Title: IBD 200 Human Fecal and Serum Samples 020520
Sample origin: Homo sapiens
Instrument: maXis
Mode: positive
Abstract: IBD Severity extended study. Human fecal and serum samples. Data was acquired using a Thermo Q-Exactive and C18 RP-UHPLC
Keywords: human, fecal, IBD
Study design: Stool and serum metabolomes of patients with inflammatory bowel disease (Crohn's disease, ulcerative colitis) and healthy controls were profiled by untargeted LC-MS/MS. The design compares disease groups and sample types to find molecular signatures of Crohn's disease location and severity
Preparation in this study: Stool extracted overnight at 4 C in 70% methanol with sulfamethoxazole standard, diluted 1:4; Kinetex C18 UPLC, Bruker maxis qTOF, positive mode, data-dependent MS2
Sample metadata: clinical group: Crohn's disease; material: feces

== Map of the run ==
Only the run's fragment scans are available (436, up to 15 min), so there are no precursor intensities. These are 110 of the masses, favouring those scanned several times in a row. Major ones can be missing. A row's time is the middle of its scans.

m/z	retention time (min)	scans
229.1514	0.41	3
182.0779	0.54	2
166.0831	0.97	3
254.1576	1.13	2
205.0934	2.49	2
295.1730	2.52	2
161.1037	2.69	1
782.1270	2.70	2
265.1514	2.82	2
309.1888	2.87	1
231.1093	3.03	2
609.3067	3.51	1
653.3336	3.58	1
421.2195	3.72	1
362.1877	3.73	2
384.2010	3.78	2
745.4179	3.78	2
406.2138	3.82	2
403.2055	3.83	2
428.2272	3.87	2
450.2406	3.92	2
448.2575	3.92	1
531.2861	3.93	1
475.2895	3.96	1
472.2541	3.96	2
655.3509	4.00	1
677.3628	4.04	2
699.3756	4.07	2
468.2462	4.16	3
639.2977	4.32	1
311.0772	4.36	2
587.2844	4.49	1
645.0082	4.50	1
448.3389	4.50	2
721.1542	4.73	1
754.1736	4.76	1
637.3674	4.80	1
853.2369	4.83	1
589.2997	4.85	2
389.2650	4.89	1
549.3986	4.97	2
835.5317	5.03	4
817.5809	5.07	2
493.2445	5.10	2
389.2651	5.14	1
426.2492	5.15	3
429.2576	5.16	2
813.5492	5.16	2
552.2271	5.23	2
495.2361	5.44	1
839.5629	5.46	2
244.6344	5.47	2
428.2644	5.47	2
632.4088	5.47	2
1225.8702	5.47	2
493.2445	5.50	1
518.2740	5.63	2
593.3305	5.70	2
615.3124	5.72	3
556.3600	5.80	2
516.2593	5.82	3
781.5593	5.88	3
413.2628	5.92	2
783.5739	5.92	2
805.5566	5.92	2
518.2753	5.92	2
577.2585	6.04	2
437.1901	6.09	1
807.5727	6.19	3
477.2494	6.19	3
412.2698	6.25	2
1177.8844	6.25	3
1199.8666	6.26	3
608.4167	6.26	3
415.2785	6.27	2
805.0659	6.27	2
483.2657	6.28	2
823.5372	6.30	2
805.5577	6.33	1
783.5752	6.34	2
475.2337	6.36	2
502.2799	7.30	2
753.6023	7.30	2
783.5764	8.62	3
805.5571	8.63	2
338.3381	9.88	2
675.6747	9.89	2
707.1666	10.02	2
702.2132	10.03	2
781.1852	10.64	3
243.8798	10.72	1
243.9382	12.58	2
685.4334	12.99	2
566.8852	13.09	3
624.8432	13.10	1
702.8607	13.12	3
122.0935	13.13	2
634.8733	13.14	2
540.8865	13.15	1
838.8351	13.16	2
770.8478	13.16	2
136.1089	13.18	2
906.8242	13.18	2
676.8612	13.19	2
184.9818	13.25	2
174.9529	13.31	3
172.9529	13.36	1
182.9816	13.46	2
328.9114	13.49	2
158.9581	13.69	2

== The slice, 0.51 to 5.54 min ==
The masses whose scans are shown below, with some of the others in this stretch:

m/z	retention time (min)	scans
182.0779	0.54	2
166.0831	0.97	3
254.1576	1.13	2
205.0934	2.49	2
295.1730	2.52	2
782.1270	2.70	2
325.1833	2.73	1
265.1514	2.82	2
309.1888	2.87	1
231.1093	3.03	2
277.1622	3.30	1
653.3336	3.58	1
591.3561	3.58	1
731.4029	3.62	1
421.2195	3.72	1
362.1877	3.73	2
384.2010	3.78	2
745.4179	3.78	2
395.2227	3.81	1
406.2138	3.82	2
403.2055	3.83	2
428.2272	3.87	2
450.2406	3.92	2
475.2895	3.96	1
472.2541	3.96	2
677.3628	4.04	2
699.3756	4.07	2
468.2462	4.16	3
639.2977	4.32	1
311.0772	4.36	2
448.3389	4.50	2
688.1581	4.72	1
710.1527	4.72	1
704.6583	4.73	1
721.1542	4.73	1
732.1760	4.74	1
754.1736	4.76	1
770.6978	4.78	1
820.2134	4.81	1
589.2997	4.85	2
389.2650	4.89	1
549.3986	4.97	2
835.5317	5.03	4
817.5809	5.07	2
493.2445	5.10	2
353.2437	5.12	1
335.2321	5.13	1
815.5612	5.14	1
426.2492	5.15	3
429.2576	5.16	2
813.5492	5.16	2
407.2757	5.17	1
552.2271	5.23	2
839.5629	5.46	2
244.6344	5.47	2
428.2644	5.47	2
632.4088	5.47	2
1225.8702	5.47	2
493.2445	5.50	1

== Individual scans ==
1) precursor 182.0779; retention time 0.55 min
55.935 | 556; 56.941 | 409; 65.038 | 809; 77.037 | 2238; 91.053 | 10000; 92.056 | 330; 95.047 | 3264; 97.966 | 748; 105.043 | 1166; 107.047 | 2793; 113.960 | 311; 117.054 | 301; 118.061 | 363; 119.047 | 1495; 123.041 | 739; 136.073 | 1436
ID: Mass differences fit CH2O2 to 136.073, C2H5NO2 to 107.047. Candidate ion formulas, none certain: C7H13NNaO3+ 0.08. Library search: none.

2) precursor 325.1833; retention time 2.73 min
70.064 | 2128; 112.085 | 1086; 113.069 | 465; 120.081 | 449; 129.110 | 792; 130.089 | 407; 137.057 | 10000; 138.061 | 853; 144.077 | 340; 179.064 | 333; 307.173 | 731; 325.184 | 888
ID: Fragments: 307.173 C15H23N4O3+, 137.057 C3H9N2O4+, 112.085 C5H10N3+, 70.064 C4H8N+. Ion C15H25N4O4+, likely [M+H]+ of C15H24N4O4; structure open. Estimated probability 0.75.
Possible structures for C15H24N4O4 [M+H]+ (probability): COc1cc(CCC(=O)NCCC(O)CNC(=N)N)ccc1O (in silico) (0.16); not listed (0.84)

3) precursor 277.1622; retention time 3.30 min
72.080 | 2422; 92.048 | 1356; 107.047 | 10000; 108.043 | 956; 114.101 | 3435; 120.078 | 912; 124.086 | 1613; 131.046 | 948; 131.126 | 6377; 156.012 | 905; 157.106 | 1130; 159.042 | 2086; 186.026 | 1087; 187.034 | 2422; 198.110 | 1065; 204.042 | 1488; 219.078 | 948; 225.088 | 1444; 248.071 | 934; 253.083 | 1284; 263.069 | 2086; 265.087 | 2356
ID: Low-mass fragments fit 114.101 C5H12N3+, 72.080 C4H10N+. No formula scored well. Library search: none.

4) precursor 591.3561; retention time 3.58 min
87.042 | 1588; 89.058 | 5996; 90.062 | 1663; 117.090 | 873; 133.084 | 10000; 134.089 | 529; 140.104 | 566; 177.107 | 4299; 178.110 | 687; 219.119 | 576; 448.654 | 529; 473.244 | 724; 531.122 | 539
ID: Composition C26H55O14+; not identified further. Another ion of the same compound would help confirm this. Some main peaks are unassigned, so the spectrum may be mixed.

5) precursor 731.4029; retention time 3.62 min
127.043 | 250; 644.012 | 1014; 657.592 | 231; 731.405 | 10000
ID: Best ion formula, uncertain: C31H64NaO17+. Another ion of the same compound would help confirm this.

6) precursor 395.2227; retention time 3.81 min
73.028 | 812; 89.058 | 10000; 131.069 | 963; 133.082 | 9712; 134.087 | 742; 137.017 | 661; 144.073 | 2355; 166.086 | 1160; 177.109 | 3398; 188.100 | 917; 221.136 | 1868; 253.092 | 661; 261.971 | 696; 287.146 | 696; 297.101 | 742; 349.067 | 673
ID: Reads as magnesium adduct ion (MgC18H33N3O5+). Estimated probability 0.52.

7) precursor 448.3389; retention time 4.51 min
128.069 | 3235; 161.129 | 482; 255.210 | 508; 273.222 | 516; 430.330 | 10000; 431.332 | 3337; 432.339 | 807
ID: Assigned product ions: 430.330 C27H44NO3+, 273.222 C19H29O+, 128.069 C6H10NO2+. Composition C27H46NO4+; not identified further. Estimated probability 1.00.

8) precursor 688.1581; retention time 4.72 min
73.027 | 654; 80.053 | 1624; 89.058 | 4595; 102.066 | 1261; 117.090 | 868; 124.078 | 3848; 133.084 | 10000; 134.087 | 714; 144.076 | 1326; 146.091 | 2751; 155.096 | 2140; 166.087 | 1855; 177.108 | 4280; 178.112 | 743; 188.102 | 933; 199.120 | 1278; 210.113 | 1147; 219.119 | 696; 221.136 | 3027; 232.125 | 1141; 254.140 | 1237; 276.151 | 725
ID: Low-mass fragments fit 146.091 C5H12N3O2+, 89.058 C4H9O2+, 73.027 C3H5O2+. No formula scored well. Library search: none.

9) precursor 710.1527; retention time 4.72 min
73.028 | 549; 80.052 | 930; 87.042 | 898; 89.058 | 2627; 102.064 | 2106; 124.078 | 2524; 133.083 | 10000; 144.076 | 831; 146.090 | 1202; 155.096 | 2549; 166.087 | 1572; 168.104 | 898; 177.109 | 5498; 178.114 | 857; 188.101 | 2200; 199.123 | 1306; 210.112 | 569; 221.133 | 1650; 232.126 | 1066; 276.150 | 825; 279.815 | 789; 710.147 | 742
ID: Low-mass fragments fit 102.064 C3H8N3O+, 89.058 C4H9O2+, 87.042 C4H7O2+, 73.028 C3H5O2+. No formula scored well. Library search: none.

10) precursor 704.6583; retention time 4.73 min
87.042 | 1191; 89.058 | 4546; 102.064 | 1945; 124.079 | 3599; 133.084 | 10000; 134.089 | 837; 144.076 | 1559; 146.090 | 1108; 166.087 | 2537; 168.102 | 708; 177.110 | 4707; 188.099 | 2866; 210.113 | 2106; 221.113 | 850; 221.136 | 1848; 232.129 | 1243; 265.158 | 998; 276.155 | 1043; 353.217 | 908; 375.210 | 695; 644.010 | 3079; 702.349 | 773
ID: Low-mass fragments fit 89.058 C4H9O2+, 87.042 C4H7O2+. No formula scored well. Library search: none.

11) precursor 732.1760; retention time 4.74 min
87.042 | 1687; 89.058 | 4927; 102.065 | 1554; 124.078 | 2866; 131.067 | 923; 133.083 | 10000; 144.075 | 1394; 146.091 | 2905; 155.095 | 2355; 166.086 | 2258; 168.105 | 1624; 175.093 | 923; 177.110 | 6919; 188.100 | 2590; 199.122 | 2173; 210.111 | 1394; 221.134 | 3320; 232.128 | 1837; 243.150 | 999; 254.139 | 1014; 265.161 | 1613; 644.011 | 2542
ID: Low-mass fragments fit 146.091 C5H12N3O2+, 87.042 C4H7O2+. No formula scored well. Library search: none.

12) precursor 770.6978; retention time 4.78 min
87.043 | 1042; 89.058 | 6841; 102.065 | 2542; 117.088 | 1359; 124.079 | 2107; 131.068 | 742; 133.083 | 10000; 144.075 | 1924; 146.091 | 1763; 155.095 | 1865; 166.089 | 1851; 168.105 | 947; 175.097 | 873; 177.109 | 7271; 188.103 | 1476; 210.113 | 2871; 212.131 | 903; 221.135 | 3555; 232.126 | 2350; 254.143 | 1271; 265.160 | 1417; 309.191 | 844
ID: Low-mass fragments fit 146.091 C5H12N3O2+, 89.058 C4H9O2+, 87.043 C4H7O2+. No formula scored well. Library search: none.

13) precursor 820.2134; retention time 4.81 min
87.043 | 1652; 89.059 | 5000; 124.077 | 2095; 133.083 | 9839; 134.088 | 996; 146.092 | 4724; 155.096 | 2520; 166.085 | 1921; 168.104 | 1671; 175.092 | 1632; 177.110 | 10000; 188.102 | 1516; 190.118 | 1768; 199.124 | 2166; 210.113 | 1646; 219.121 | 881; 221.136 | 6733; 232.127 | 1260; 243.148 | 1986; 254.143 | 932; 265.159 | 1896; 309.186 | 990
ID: Low-mass fragments fit 124.077 C7H10NO+, 89.059 C4H9O2+, 87.043 C4H7O2+. No formula scored well. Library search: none.

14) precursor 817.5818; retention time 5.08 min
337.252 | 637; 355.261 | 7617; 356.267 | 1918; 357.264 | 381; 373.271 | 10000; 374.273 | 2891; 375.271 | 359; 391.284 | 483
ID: Peaks explained: 391.284 C24H39O4+, 373.271 C24H37O3+, 355.261 C24H35O2+, 337.252 C24H33O+. Composition C48H81O10+; not identified further. Estimated probability 1.00. Likely class: Steroids and steroid derivatives.

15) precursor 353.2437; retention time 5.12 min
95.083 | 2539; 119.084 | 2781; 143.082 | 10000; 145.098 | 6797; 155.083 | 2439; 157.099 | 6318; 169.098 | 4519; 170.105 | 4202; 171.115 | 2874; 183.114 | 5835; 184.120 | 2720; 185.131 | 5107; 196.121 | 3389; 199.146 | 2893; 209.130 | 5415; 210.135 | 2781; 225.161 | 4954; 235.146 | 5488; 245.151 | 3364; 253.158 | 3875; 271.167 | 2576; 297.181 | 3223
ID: Mass differences fit C4H8 to 297.181. Composition C24H33O2+; not identified further. A better scan would help confirm this. Some main peaks are unassigned, so the spectrum may be mixed.

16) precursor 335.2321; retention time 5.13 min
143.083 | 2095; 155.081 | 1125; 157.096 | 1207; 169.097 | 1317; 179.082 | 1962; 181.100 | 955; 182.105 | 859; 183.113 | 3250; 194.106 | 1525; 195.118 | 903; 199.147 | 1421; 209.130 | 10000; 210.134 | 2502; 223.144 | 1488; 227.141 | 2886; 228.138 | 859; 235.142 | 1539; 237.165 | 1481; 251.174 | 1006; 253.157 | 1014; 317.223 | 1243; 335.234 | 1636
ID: Reads as calcium adduct ion (CaC18H35N2O+). Estimated probability 0.56.

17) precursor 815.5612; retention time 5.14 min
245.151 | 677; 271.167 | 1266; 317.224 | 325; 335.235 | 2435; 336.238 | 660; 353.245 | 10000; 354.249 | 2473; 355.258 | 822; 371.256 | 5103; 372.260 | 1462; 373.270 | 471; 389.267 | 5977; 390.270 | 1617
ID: Best ion formula, uncertain: C48H77O10+. What was isolated is the M+2 isotope of that ion. Estimated probability 0.52.

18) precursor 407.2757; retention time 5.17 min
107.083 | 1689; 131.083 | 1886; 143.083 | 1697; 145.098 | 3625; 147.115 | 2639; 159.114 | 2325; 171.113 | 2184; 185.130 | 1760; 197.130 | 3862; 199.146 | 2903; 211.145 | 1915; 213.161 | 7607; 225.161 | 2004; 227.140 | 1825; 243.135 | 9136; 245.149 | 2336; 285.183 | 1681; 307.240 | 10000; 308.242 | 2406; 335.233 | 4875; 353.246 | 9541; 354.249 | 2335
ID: Peaks explained: 353.246 C24H33O2+, 335.233 C24H31O+, 307.240 C23H31+, 211.145 C16H19+. Level 2: 3-alpha-7-beta-12-keto | C24H38O5 | [M+H]+ | CC(CCC(=O)O)C1CCC2C3C(O)CC4CC(O)CCC4(C)C3CC(=O)C12C

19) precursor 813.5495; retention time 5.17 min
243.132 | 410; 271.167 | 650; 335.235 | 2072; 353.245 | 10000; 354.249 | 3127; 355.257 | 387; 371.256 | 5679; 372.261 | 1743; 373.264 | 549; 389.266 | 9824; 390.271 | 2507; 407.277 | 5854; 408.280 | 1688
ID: Elutes with scan 18, and the two masses fit one molecule, C24H38O5, as [M+H]+ there and [2M+H]+ here. That would make the ion C48H77O10+.

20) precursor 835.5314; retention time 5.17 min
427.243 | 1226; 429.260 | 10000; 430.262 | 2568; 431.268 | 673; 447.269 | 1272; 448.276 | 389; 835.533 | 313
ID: Composition C48H76NaO10+; not identified further. Estimated probability 0.97. Likely class: Steroids and steroid derivatives.

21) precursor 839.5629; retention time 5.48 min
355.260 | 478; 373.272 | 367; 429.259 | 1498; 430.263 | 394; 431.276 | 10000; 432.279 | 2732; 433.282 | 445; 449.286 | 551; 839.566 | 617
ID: Composition C48H80NaO10+; not identified further. Estimated probability 1.00. Likely class: Steroids and steroid derivatives.

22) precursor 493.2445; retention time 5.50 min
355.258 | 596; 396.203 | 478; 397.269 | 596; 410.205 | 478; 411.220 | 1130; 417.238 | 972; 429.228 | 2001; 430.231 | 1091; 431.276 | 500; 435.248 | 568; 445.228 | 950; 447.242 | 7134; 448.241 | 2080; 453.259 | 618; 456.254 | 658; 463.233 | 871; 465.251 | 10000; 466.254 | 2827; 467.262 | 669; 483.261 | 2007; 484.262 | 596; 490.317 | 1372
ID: Mass differences fit CO to 465.251, CH2O2 to 447.242, CH2O2 + H2O to 429.228. No formula scored well. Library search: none.

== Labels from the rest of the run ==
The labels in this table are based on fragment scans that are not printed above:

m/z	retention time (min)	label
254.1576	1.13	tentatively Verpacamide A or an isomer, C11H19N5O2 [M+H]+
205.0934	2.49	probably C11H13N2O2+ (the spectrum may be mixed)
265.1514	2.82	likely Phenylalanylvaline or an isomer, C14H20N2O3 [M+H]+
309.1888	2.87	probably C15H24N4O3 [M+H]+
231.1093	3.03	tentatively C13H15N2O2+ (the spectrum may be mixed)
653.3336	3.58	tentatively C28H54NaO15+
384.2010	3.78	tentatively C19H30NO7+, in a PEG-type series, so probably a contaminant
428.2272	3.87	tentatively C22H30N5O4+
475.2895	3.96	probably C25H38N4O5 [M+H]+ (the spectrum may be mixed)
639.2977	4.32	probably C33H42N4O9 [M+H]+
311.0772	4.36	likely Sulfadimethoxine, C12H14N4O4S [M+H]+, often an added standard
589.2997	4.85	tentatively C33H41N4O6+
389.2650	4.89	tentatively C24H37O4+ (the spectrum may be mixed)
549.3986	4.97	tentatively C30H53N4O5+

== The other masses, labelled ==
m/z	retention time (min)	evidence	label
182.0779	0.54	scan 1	unassigned
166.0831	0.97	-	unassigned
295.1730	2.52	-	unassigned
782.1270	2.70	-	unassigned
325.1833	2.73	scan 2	probably C15H24N4O4 [M+H]+
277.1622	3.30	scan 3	unassigned
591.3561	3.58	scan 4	probably C26H55O14+ (the spectrum may be mixed)
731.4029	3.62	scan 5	tentatively C31H64NaO17+
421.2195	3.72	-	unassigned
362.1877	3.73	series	probably a PEG-type polymer or detergent, in a series with steps of C2H4O
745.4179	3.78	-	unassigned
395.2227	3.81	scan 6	probably a magnesium adduct ion
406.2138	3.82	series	probably a PEG-type polymer or detergent, in a series with steps of C2H4O
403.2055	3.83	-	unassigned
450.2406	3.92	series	probably a PEG-type polymer or detergent, in a series with steps of C2H4O
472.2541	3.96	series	probably a PEG-type polymer or detergent, in a series with steps of C2H4O
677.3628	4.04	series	probably a PEG-type polymer or detergent, in a series with steps of C2H4O
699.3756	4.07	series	probably a PEG-type polymer or detergent, in a series with steps of C2H4O
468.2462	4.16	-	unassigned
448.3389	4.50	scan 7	C27H46NO4+
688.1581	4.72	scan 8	unassigned
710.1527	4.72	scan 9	unassigned
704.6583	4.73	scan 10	unassigned
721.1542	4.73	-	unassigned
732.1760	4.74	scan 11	unassigned
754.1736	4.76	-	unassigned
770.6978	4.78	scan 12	unassigned
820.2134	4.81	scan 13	unassigned
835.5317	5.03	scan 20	C48H76NaO10+
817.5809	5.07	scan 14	C48H81O10+
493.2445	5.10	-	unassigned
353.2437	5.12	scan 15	probably C24H33O2+ (the spectrum may be mixed)
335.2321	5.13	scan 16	probably a calcium adduct ion
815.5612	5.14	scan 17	perhaps an isotope peak of C48H77O10+
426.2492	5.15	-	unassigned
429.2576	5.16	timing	probably [M+Na]+ of the molecule that gives 407.2757 (putatively 3-alpha-7-beta-12-keto)
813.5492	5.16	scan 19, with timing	probably [2M+H]+ of the molecule that gives 407.2757 (putatively 3-alpha-7-beta-12-keto)
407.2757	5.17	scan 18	putatively 3-alpha-7-beta-12-keto, C24H38O5 [M+H]+
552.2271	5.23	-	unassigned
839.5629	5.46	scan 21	C48H80NaO10+
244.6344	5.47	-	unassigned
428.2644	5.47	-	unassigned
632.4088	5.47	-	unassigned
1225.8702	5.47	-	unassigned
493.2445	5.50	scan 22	unassigned

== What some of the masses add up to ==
- At 5.17 min, 3 masses probably come from one molecule, putatively 3-alpha-7-beta-12-keto (C24H38O5): 407.2757 [M+H]+, 429.2576 [M+Na]+ and 813.5492 [2M+H]+.